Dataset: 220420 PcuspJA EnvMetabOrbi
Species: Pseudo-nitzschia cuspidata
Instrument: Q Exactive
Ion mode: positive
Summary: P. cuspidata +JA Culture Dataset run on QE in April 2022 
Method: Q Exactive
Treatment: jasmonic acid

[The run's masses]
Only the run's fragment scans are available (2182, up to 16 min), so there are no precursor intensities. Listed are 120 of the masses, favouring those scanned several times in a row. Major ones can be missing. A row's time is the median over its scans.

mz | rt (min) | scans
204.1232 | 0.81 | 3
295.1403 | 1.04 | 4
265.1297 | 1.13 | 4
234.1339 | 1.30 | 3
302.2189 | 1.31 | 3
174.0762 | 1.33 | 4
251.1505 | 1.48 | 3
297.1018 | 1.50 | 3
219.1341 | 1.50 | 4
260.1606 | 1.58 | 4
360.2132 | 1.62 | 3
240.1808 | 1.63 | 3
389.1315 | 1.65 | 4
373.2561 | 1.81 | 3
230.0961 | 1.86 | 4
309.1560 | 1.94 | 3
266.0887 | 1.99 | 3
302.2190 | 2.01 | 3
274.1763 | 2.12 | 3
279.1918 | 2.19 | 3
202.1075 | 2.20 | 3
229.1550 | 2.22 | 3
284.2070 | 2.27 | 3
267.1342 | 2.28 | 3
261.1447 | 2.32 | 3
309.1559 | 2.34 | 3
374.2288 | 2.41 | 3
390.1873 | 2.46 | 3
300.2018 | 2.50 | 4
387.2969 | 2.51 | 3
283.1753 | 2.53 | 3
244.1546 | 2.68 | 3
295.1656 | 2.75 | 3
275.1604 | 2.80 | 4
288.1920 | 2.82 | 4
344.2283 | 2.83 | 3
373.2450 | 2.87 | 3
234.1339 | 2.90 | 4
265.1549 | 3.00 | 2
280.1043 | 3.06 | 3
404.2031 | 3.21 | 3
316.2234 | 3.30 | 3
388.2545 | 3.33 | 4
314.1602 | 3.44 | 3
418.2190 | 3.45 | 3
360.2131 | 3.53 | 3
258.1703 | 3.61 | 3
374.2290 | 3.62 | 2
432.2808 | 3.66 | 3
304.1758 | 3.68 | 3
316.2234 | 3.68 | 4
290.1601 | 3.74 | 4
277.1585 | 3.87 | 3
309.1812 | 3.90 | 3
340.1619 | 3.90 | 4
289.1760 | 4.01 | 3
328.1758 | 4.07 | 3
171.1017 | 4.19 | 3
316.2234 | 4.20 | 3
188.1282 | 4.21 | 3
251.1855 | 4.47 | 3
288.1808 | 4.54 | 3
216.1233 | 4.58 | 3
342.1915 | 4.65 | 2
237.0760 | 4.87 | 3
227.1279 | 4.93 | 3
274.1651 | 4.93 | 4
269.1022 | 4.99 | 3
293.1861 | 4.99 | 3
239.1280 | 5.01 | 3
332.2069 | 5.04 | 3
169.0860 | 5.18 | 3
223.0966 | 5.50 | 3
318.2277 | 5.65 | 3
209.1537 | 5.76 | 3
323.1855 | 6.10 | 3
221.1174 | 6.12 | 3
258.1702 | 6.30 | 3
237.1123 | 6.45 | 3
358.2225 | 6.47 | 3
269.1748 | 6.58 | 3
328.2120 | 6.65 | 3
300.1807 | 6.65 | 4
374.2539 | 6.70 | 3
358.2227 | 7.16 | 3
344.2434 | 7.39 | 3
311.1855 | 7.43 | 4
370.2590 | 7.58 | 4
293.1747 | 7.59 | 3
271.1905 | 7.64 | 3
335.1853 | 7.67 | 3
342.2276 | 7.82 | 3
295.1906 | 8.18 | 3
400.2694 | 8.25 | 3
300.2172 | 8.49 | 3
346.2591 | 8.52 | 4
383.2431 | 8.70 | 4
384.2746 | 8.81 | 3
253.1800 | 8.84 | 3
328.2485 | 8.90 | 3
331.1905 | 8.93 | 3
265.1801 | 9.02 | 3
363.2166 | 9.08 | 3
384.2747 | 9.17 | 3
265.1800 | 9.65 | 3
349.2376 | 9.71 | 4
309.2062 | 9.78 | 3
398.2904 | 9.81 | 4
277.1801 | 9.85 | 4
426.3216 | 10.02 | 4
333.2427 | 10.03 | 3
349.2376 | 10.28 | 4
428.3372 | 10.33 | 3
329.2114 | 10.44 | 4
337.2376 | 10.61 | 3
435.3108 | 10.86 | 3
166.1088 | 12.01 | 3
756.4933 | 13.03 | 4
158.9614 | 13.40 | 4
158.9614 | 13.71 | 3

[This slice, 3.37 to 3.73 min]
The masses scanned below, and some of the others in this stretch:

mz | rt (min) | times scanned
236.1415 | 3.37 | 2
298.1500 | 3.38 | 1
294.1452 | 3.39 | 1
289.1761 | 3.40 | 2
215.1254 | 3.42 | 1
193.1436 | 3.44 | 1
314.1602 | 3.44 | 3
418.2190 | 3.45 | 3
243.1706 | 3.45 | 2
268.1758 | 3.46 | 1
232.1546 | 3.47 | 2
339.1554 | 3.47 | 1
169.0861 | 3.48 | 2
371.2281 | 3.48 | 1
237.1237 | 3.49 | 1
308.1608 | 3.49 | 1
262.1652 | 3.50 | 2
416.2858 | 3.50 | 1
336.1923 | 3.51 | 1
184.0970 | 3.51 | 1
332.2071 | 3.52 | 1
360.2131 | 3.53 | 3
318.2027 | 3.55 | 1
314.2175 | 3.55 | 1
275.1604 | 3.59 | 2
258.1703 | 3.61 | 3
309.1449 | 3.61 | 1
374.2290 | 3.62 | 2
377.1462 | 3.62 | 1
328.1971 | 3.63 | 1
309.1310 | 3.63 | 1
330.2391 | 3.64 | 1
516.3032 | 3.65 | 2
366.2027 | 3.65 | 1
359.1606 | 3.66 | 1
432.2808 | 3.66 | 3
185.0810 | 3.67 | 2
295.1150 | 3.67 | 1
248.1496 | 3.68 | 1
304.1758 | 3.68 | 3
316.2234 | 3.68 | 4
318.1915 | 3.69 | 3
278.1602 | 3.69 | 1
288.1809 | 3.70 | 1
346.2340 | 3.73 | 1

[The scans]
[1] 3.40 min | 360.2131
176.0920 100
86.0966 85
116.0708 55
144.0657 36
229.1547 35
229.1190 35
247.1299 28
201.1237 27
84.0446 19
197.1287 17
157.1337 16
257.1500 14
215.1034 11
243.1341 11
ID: Ion C16H30N3O6+, likely [M+H]+ of C16H29N3O6; structure open. (p = 0.92).
Peak formulas, by exact mass:
- 84.0446: C4H6NO+
- 86.0966: C5H12N+
- 116.0708: C5H10NO2+
- 144.0657: C6H10NO3+
- 157.1337: C8H17N2O+
- 176.0920: C7H14NO4+
- 197.1287: C10H17N2O2+
- 201.1237: C9H17N2O3+
- 215.1034: C9H15N2O4+
- 229.1190: C10H17N2O4+
- 229.1547: C11H21N2O3+
- 243.1341: C11H19N2O4+
- 247.1299: C10H19N2O5+
- 257.1500: C12H21N2O4+

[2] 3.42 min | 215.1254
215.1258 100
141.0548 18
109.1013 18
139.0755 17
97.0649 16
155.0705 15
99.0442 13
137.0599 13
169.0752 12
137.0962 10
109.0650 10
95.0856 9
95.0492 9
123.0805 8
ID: Ion C9H20NaO4+, likely [M+Na]+ of C9H20O4; structure open. This ion alone may not settle the call. (p = 0.92).
Peak formulas, by exact mass:
- 95.0492: C6H7O+
- 95.0856: C7H11+
- 97.0649: C6H9O+
- 99.0442: C5H7O2+
- 109.0650: C7H9O+
- 109.1013: C8H13+
- 215.1258: C9H20NaO4+ (precursor)

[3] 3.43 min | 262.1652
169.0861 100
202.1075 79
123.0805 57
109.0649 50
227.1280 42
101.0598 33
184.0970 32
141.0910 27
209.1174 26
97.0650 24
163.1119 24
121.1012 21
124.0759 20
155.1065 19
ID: Ion formula C12H24NO5+; adduct and structure open. (p = 1.00).
Peak formulas, by exact mass:
- 97.0650: C6H9O+
- 101.0598: C5H9O2+
- 109.0649: C7H9O+
- 141.0910: C8H13O2+
- 155.1065: C9H15O2+
- 163.1119: C11H15O+
- 169.0861: C9H13O3+
- 184.0970: C9H14NO3+
- 202.1075: C9H16NO4+ (C3H8O lost)
- 209.1174: C12H17O3+ (2 H2O + NH3 lost)
- 227.1280: C12H19O4+ (H2O + NH3 lost)

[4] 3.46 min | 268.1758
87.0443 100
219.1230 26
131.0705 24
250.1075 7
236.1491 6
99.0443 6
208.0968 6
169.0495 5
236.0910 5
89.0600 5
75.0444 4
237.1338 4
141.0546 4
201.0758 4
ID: Ion C11H26NO6+, likely [M+NH4]+ of C11H22O6; structure open. (p = 0.93).
Possible structures for C11H22O6 [M+NH4]+ (probability):
- methyl 3-[2-[2-(2-methoxyethoxy)ethoxy]ethoxy]propanoate, COCCOCCOCCOCCC(=O)OC: 0.12
- other: 0.88
Peak formulas, by exact mass:
- 75.0444: C3H7O2+
- 87.0443: C4H7O2+
- 89.0600: C4H9O2+
- 99.0443: C5H7O2+
- 131.0705: C6H11O3+
- 219.1230: C10H19O5+
- 236.1491: C10H22NO5+ (CH4O lost)
- 237.1338: C10H21O6+ (CH5N lost)

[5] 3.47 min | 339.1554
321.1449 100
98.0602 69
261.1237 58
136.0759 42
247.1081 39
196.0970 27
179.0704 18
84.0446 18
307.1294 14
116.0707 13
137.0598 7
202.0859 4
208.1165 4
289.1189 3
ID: Ion C16H23N2O6+, likely [M+H]+ of C16H22N2O6; structure open. (p = 0.96).
Peak formulas, by exact mass:
- 84.0446: C4H6NO+
- 98.0602: C5H8NO+
- 116.0707: C5H10NO2+
- 136.0759: C8H10NO+
- 137.0598: C8H9O2+
- 179.0704: C10H11O3+
- 196.0970: C10H14NO3+
- 202.0859: C12H12NO2+
- 247.1081: C13H15N2O3+ (C3H8O3 lost)
- 261.1237: C14H17N2O3+ (C2H6O3 lost)
- 307.1294: C15H19N2O5+ (CH4O lost)
- 321.1449: C16H21N2O5+ (H2O lost)

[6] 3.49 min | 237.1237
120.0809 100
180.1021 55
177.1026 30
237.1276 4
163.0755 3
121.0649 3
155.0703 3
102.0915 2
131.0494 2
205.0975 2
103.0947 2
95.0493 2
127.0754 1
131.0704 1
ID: Ion formula C12H17N2O3+; adduct and structure open. (p = 1.00).
Peak formulas, by exact mass:
- 120.0809: C8H10N+
- 177.1026: C10H13N2O+ (C2H4O2 lost)
- 180.1021: C10H14NO2+ (C2H3NO lost)

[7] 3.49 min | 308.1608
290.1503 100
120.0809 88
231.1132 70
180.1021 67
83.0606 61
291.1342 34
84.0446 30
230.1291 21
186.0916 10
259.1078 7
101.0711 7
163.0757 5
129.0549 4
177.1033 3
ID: Ion C15H22N3O4+, likely [M+H]+ of C15H21N3O4; structure open. (p = 0.97).
Possible structures for C15H21N3O4 [M+H]+ (probability):
- COC(=O)C(Cc1ccccc1)NC(=O)C(N)CCC(N)=O (in silico): 0.21
- other: 0.79
Peak formulas, by exact mass:
- 83.0606: C4H7N2+
- 84.0446: C4H6NO+
- 101.0711: C4H9N2O+
- 120.0809: C8H10N+
- 163.0757: C10H11O2+
- 180.1021: C10H14NO2+
- 186.0916: C12H12NO+
- 230.1291: C13H16N3O+ (C2H6O3 lost)
- 231.1132: C13H15N2O2+ (C2H7NO2 lost)
- 259.1078: C14H15N2O3+
- 290.1503: C15H20N3O3+ (H2O lost)
- 291.1342: C15H19N2O4+ (NH3 lost)

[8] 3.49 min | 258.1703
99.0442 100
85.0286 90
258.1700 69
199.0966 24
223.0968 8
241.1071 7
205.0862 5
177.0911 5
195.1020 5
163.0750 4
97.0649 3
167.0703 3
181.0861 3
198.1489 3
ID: acylcarnitine; CAR 6:1; C13H23NO4; [M+H]+.
Peak formulas, by exact mass:
- 85.0286: C4H5O2+
- 99.0442: C5H7O2+
- 163.0750: C10H11O2+
- 177.0911: C11H13O2+
- 195.1020: C11H15O3+
- 199.0966: C10H15O4+ (C3H9N lost)
- 258.1700: C13H24NO4+ (precursor)

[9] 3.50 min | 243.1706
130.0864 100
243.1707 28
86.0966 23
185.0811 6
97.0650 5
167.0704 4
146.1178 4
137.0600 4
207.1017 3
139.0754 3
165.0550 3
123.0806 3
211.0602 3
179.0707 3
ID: Ion C12H23N2O3+, likely [M+H]+ of C12H22N2O3; structure open. (p = 0.94).
Peak formulas, by exact mass:
- 86.0966: C5H12N+
- 97.0650: C6H9O+
- 130.0864: C6H12NO2+
- 146.1178: C7H16NO2+ (C5H7NO lost)
- 243.1707: C12H23N2O3+ (precursor)

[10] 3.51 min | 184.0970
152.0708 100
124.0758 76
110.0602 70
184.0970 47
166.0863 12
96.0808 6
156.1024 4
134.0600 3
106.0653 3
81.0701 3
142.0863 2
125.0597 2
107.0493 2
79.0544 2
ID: Ion C9H14NO3+, likely [M+H]+ of C9H13NO3; structure open. (p = 0.82).
Peak formulas, by exact mass:
- 96.0808: C6H10N+ (C3H4O3 lost)
- 110.0602: C6H8NO+ (C3H6O2 lost)
- 124.0758: C7H10NO+ (C2H4O2 lost)
- 152.0708: C8H10NO2+ (CH4O lost)
- 166.0863: C9H12NO2+ (H2O lost)
- 184.0970: C9H14NO3+ (precursor)

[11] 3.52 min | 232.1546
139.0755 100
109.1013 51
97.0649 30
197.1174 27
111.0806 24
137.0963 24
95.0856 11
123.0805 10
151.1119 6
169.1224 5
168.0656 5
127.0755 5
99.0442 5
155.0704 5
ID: Ion formula C11H22NO4+; adduct and structure open. (p = 1.00).
Peak formulas, by exact mass:
- 95.0856: C7H11+
- 97.0649: C6H9O+
- 99.0442: C5H7O2+
- 109.1013: C8H13+
- 111.0806: C7H11O+
- 127.0755: C7H11O2+
- 139.0755: C8H11O2+
- 151.1119: C10H15O+
- 155.0704: C8H11O3+
- 169.1224: C10H17O2+ (CH5NO2 lost)
- 197.1174: C11H17O3+ (H2O + NH3 lost)

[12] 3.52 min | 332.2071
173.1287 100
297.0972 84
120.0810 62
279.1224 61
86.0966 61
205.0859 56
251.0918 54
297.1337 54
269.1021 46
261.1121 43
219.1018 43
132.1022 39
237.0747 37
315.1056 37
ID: Ion formula probably C16H30NO6+. This scan alone may not settle the call.

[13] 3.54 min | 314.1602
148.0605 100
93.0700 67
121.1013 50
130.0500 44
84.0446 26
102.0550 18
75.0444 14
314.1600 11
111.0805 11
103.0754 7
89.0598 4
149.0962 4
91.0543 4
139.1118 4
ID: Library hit: N(CC=C(C)CCC=C(C)C(=O)O)C(CCC(=O)O)C(=O)O; C15H23NO6; [M+H]+.
Peak formulas, by exact mass:
- 75.0444: C3H7O2+
- 84.0446: C4H6NO+
- 91.0543: C7H7+
- 93.0700: C7H9+
- 102.0550: C4H8NO2+
- 111.0805: C7H11O+
- 130.0500: C5H8NO3+
- 139.1118: C9H15O+
- 148.0605: C5H10NO4+ (*NC(CCC(=O)O)C(=O)O)
- 149.0962: C10H13O+
- 314.1600: C15H24NO6+ (precursor)

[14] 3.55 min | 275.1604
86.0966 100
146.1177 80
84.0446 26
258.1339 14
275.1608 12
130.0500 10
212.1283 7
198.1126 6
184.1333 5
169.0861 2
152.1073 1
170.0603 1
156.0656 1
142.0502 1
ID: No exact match. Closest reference: gamma-Glutamylleucine, CC(C)CC(NC(=O)CCC(N)C(=O)O)C(=O)O ([M+H]+ 261.1445), shifted by +14.0157 (+CH2). Likely C12H22N2O5, observed as [M+H]+. Reads as one more CH2 (methylated form or homolog).
Peak formulas, by exact mass:
- 84.0446: C4H6NO+
- 86.0966: C5H12N+
- 130.0500: C5H8NO3+
- 142.0502: C6H8NO3+
- 146.1177: C7H16NO2+
- 152.1073: C9H14NO+
- 156.0656: C7H10NO3+
- 169.0861: C9H13O3+
- 184.1333: C10H18NO2+ (C2H5NO3 lost)
- 198.1126: C10H16NO3+ (C2H7NO2 lost)
- 212.1283: C11H18NO3+ (CH5NO2 lost)
- 258.1339: C12H20NO5+ (NH3 lost)
- 275.1608: C12H23N2O5+ (precursor)

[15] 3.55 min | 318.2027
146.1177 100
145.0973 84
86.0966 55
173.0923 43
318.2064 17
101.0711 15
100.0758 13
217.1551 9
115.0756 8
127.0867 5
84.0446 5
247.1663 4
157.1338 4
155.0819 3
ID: Ion C14H28N3O5+, likely [M+H]+ of C14H27N3O5; structure open. (p = 0.99).
Peak formulas, by exact mass:
- 84.0446: C4H6NO+
- 86.0966: C5H12N+
- 100.0758: C5H10NO+
- 101.0711: C4H9N2O+
- 115.0756: C6H11O2+
- 127.0867: C6H11N2O+
- 145.0973: C6H13N2O2+
- 146.1177: C7H16NO2+
- 173.0923: C7H13N2O3+
- 217.1551: C10H21N2O3+
- 318.2064: C14H28N3O5+ (precursor)

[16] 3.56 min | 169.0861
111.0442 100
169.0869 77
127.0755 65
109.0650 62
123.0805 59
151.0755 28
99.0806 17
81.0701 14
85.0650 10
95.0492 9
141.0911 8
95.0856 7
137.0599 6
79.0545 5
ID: Ion formula C9H13O3+; adduct and structure open. (p = 1.00).
Peak formulas, by exact mass:
- 79.0545: C6H7+ (C3H6O3 lost)
- 81.0701: C6H9+ (C3H4O3 lost)
- 85.0650: C5H9O+ (C4H4O2 lost)
- 95.0492: C6H7O+ (C3H6O2 lost)
- 95.0856: C7H11+ (C2H2O3 lost)
- 99.0806: C6H11O+ (C3H2O2 lost)
- 109.0650: C7H9O+ (C2H4O2 lost)
- 111.0442: C6H7O2+ (C3H6O lost)
- 127.0755: C7H11O2+ (C2H2O lost)
- 137.0599: C8H9O2+ (CH4O lost)
- 141.0911: C8H13O2+ (CO lost)
- 151.0755: C9H11O2+ (H2O lost)
- 169.0869: C9H13O3+ (precursor)

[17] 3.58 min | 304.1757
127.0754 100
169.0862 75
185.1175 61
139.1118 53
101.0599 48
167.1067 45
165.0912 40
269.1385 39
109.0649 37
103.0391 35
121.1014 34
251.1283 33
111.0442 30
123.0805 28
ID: Ion C14H26NO6+, likely [M+NH4]+ of C14H22O6; structure open. (p = 0.97).
Peak formulas, by exact mass:
- 101.0599: C5H9O2+
- 103.0391: C4H7O3+
- 109.0649: C7H9O+
- 111.0442: C6H7O2+
- 127.0754: C7H11O2+
- 139.1118: C9H15O+
- 165.0912: C10H13O2+
- 167.1067: C10H15O2+
- 169.0862: C9H13O3+
- 185.1175: C10H17O3+
- 251.1283: C14H19O4+ (2 H2O + NH3 lost)
- 269.1385: C14H21O5+ (H2O + NH3 lost)

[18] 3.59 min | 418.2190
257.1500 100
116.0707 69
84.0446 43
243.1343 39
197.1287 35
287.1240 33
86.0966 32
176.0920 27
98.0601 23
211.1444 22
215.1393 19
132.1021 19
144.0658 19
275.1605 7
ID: Ion C18H32N3O8+, likely [M+H]+ of C18H31N3O8; structure open. (p = 0.98).
Peak formulas, by exact mass:
- 84.0446: C4H6NO+
- 86.0966: C5H12N+
- 98.0601: C5H8NO+
- 116.0707: C5H10NO2+
- 132.1021: C6H14NO2+
- 144.0658: C6H10NO3+
- 176.0920: C7H14NO4+
- 197.1287: C10H17N2O2+
- 211.1444: C11H19N2O2+
- 215.1393: C10H19N2O3+
- 243.1343: C11H19N2O4+
- 257.1500: C12H21N2O4+
- 275.1605: C12H23N2O5+
- 287.1240: C12H19N2O6+

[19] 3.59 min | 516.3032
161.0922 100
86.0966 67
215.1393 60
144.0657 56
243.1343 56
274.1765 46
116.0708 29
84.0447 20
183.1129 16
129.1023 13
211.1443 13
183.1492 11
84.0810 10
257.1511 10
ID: Ion C23H42N5O8+, likely [M+H]+ of C23H41N5O8; structure open. (p = 0.97).
Peak formulas, by exact mass:
- 84.0447: C4H6NO+
- 84.0810: C5H10N+
- 86.0966: C5H12N+
- 116.0708: C5H10NO2+
- 129.1023: C6H13N2O+
- 144.0657: C6H10NO3+
- 161.0922: C6H13N2O3+
- 183.1129: C9H15N2O2+
- 183.1492: C10H19N2O+
- 211.1443: C11H19N2O2+
- 215.1393: C10H19N2O3+
- 243.1343: C11H19N2O4+
- 274.1765: C12H24N3O4+

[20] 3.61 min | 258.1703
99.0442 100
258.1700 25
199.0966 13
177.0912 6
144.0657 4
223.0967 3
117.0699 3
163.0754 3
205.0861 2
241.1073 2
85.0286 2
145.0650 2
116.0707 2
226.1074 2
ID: Ion formula C13H24NO4+; adduct and structure open. (p = 0.98).
Peak formulas, by exact mass:
- 99.0442: C5H7O2+
- 177.0912: C11H13O2+
- 199.0966: C10H15O4+ (C3H9N lost)
- 258.1700: C13H24NO4+ (precursor)

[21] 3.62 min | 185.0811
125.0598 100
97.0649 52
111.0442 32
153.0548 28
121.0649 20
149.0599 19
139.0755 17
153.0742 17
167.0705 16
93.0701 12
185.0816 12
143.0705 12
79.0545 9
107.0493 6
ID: Ion formula C9H13O4+; adduct and structure open. (p = 1.00).
Peak formulas, by exact mass:
- 79.0545: C6H7+
- 93.0701: C7H9+ (C2H4O4 lost)
- 97.0649: C6H9O+ (C3H4O3 lost)
- 107.0493: C7H7O+ (C2H6O3 lost)
- 111.0442: C6H7O2+ (C3H6O2 lost)
- 121.0649: C8H9O+ (CH2O2 + H2O lost)
- 125.0598: C7H9O2+ (C2H4O2 lost)
- 139.0755: C8H11O2+ (CH2O2 lost)
- 143.0705: C7H11O3+ (C2H2O lost)
- 149.0599: C9H9O2+ (2 H2O lost)
- 153.0548: C8H9O3+ (CH4O lost)
- 167.0705: C9H11O3+ (H2O lost)
- 185.0816: C9H13O4+ (precursor)

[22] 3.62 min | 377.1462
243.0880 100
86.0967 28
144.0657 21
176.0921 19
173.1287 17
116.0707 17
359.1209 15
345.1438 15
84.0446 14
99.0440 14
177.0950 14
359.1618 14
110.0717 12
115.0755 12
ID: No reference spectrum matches. Tentative formulas, best first: C17H21N4O6+ 0.14. Low-mass fragments fit 173.1287 C8H17N2O2+, 144.0657 C6H10NO3+, 116.0707 C5H10NO2+, 115.0755 C6H11O2+, 110.0717 C5H8N3+, 99.0440 C5H7O2+, 86.0967 C5H12N+, 84.0446 C4H6NO+.

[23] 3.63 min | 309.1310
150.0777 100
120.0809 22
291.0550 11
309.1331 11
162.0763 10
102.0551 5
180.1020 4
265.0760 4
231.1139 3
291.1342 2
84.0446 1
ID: Comes out with scan 17, and the two masses fit one molecule, C14H22O6, as [M+NH4]+ there and [M+Na]+ here. Going by this scan only: Ion C12H17N6O4+, likely [M+H]+ of C12H16N6O4; structure open. (p = 0.91).
Possible structures for C12H16N6O4 [M+H]+ (probability):
- CNC(=O)C1OC(n2cnc3c(NC)ncnc32)C(O)C1O: 0.26
- other: 0.74
Peak formulas, by exact mass:
- 102.0551: C4H8NO2+
- 120.0809: C8H10N+
- 150.0777: C6H8N5+
- 162.0763: C6H12NO4+
- 309.1331: C12H17N6O4+ (precursor)

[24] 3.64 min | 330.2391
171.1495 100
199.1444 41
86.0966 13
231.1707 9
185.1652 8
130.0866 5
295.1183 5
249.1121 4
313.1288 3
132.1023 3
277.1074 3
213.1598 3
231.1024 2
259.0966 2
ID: Ion C16H32N3O4+, likely [M+H]+ of C16H31N3O4; structure open. (p = 0.97).
Possible structures for C16H31N3O4 [M+H]+ (probability):
- Val-Val-Ile, CCC(C)C(NC(=O)C(NC(=O)C(N)C(C)C)C(C)C)C(=O)O: 0.25
- Val-Val-Leu, CC(C)CC(NC(=O)C(NC(=O)C(N)C(C)C)C(C)C)C(=O)O: 0.16
- other: 0.59
Peak formulas, by exact mass:
- 86.0966: C5H12N+
- 130.0866: C6H12NO2+
- 171.1495: C9H19N2O+
- 185.1652: C10H21N2O+
- 199.1444: C10H19N2O2+
- 231.1707: C11H23N2O3+ (C5H9NO lost)

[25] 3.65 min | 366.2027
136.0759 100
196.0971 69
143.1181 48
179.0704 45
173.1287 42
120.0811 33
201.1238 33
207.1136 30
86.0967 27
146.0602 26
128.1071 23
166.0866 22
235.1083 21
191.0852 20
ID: Ion C18H28N3O5+, likely [M+H]+ of C18H27N3O5; structure open. (p = 0.96).
Peak formulas, by exact mass:
- 86.0967: C5H12N+
- 120.0811: C8H10N+
- 128.1071: C7H14NO+
- 136.0759: C8H10NO+
- 143.1181: C7H15N2O+
- 146.0602: C9H8NO+
- 166.0866: C9H12NO2+
- 173.1287: C8H17N2O2+
- 179.0704: C10H11O3+
- 191.0852: C15H11+
- 196.0971: C10H14NO3+
- 201.1238: C9H17N2O3+
- 207.1136: C11H15N2O2+
- 235.1083: C12H15N2O3+

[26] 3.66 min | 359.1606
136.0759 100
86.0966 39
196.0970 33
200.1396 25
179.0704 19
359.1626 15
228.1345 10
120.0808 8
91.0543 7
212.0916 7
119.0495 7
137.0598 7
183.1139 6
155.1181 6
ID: [M+H]+ of C19H22N2O5; a weak lead is COC(=O)C(Cc1ccc(O)cc1)NC(=O)C(N)Cc1ccc(O)cc1 or something close to it. (p = 0.54).
Peak formulas, by exact mass:
- 86.0966: C5H12N+
- 91.0543: C7H7+
- 119.0495: C8H7O+
- 120.0808: C8H10N+
- 136.0759: C8H10NO+
- 137.0598: C8H9O2+
- 155.1181: C8H15N2O+
- 179.0704: C10H11O3+
- 183.1139: C9H15N2O2+
- 196.0970: C10H14NO3+
- 212.0916: C10H14NO4+
- 359.1626: C19H23N2O5+ (precursor)

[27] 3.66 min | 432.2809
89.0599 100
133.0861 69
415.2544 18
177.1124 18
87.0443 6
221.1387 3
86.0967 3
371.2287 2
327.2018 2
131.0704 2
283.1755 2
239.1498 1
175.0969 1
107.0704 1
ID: Likely Nonaethylene glycol, OCCOCCOCCOCCOCCOCCOCCOCCOCCO (C18H38O10, [M+NH4]+). (p = 0.88).
Possible structures for C18H38O10 [M+NH4]+ (probability):
- Nonaethylene glycol, OCCOCCOCCOCCOCCOCCOCCOCCOCCO: 0.88
- other: 0.12
Peak formulas, by exact mass:
- 87.0443: C4H7O2+
- 89.0599: C4H9O2+ (*CCOCCO)
- 177.1124: C8H17O4+ (*CCOCCOCCOCCO)
- 415.2544: C18H39O10+ (NH3 lost)

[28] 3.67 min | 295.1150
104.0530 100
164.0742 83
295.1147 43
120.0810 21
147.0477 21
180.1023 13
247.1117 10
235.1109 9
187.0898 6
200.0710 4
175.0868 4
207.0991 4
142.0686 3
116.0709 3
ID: Ion C11H23N2O3S2+, likely [M+H]+ of C11H22N2O3S2; structure open. (p = 0.96).
Possible structures for C11H22N2O3S2 [M+H]+ (probability):
- COC(=O)C(CCSC)NC(=O)C(N)CCSC (in silico): 0.19
- other: 0.81
Peak formulas, by exact mass:
- 104.0530: C4H10NS+
- 120.0810: C8H10N+
- 147.0477: C6H11O2S+
- 164.0742: C6H14NO2S+
- 180.1023: C10H14NO2+
- 187.0898: C8H15N2OS+
- 235.1109: C9H19N2O3S+ (C2H4S lost)
- 247.1117: C10H19N2O3S+ (CH4S lost)
- 295.1147: C11H23N2O3S2+ (precursor)

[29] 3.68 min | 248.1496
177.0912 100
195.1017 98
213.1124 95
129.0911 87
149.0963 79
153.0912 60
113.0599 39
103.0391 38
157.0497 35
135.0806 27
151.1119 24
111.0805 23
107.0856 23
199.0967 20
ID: Ion C11H22NO5+, likely [M+NH4]+ of C11H18O5; structure open. (p = 0.94).
Peak formulas, by exact mass:
- 103.0391: C4H7O3+
- 107.0856: C8H11+
- 111.0805: C7H11O+
- 113.0599: C6H9O2+
- 129.0911: C7H13O2+
- 135.0806: C9H11O+
- 149.0963: C10H13O+
- 151.1119: C10H15O+
- 153.0912: C9H13O2+
- 177.0912: C11H13O2+
- 195.1017: C11H15O3+ (2 H2O + NH3 lost)
- 199.0967: C10H15O4+
- 213.1124: C11H17O4+ (H2O + NH3 lost)

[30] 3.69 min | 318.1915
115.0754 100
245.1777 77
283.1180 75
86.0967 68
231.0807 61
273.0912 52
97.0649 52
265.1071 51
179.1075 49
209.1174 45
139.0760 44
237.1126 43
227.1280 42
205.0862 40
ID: Ion formula probably C15H28NO6+. This scan alone may not settle the call. (p = 0.90).
Peak formulas, by exact mass:
- 97.0649: C6H9O+
- 115.0754: C6H11O2+
- 139.0760: C8H11O2+
- 205.0862: C12H13O3+
- 209.1174: C12H17O3+
- 227.1280: C12H19O4+ (C3H9NO2 lost)
- 237.1126: C13H17O4+

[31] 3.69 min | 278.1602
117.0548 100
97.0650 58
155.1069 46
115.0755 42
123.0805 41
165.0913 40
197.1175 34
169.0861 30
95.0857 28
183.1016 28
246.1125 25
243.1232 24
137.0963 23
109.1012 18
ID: Ion C12H24NO6+, likely [M+NH4]+ of C12H20O6; structure open. (p = 0.90).
Peak formulas, by exact mass:
- 95.0857: C7H11+
- 97.0650: C6H9O+
- 109.1012: C8H13+
- 115.0755: C6H11O2+
- 117.0548: C5H9O3+
- 155.1069: C9H15O2+
- 165.0913: C10H13O2+
- 169.0861: C9H13O3+
- 183.1016: C10H15O3+
- 197.1175: C11H17O3+
- 243.1232: C12H19O5+ (H2O + NH3 lost)

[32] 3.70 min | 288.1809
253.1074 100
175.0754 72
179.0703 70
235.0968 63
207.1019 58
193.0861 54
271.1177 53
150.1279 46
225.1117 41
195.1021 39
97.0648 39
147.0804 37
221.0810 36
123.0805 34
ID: Ion formula C14H26NO5+; adduct and structure open. This scan alone may not settle the call. (p = 0.95).
Peak formulas, by exact mass:
- 97.0648: C6H9O+
- 147.0804: C10H11O+
- 150.1279: C10H16N+
- 175.0754: C11H11O2+
- 193.0861: C11H13O3+
- 195.1021: C11H15O3+
- 207.1019: C12H15O3+
- 225.1117: C12H17O4+

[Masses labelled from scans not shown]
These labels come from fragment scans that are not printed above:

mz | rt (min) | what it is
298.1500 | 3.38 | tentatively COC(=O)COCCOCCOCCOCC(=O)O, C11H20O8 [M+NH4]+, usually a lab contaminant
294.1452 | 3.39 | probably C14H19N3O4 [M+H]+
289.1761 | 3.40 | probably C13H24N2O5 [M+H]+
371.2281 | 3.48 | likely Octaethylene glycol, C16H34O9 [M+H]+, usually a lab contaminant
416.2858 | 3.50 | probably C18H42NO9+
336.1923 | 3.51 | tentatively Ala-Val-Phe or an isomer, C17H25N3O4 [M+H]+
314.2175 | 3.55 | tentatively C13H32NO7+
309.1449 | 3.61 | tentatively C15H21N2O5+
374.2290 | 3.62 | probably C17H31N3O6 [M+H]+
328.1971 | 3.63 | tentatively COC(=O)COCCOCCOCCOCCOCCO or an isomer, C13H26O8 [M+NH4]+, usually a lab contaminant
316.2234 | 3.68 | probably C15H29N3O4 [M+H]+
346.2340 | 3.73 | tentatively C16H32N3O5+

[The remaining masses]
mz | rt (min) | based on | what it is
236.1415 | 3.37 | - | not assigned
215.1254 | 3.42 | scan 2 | probably C9H20O4 [M+Na]+
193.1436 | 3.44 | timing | probably [M+H]+ of the molecule that gives 215.1254 (C9H20O4)
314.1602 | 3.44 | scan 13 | putatively CC(=CCNC(CCC(=O)O)C(=O)O)CCC=C(C)C(=O)O, C15H23NO6 [M+H]+
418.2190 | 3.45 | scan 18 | probably C18H31N3O8 [M+H]+
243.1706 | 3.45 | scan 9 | probably C12H22N2O3 [M+H]+
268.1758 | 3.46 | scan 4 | probably C11H22O6 [M+NH4]+
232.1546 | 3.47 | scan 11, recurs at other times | C11H22NO4+ (perhaps background, or a peak's tail)
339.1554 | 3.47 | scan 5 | probably C16H22N2O6 [M+H]+
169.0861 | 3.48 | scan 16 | C9H13O3+
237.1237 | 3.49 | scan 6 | C12H17N2O3+
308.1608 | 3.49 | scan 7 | probably C15H21N3O4 [M+H]+
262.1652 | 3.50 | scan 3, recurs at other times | C12H24NO5+ (perhaps background, or a peak's tail)
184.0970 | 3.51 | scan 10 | probably C9H13NO3 [M+H]+
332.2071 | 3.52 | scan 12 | tentatively C16H30NO6+
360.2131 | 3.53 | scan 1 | probably C16H29N3O6 [M+H]+
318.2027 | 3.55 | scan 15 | probably C14H27N3O5 [M+H]+
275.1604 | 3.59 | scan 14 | probably C12H22N2O5 [M+H]+
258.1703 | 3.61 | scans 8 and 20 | CAR 6:1, C13H23NO4 [M+H]+
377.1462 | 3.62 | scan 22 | not assigned
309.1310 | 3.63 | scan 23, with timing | probably C12H16N6O4 [M+H]+, though it may just be [M+Na]+ of the molecule that gives 304.1758 (C14H22O6)
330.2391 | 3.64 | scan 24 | probably C16H31N3O4 [M+H]+
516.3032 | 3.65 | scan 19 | probably C23H41N5O8 [M+H]+
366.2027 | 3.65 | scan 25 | probably C18H27N3O5 [M+H]+
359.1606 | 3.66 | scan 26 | tentatively COC(=O)C(Cc1ccc(O)cc1)NC(=O)C(N)Cc1ccc(O)cc1 or an isomer, C19H22N2O5 [M+H]+
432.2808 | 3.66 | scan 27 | likely Nonaethylene glycol, C18H38O10 [M+NH4]+, usually a lab contaminant
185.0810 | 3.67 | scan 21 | C9H13O4+
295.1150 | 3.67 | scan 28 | probably C11H22N2O3S2 [M+H]+
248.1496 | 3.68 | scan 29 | probably C11H18O5 [M+NH4]+
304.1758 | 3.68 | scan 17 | probably C14H22O6 [M+NH4]+
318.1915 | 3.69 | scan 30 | tentatively C15H28NO6+
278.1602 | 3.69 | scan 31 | probably C12H20O6 [M+NH4]+
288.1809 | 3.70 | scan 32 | probably C14H26NO5+

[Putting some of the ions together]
- At 3.42 min, 2 masses probably come from one molecule, C9H20O4: 215.1254 [M+Na]+ and 193.1436 [M+H]+.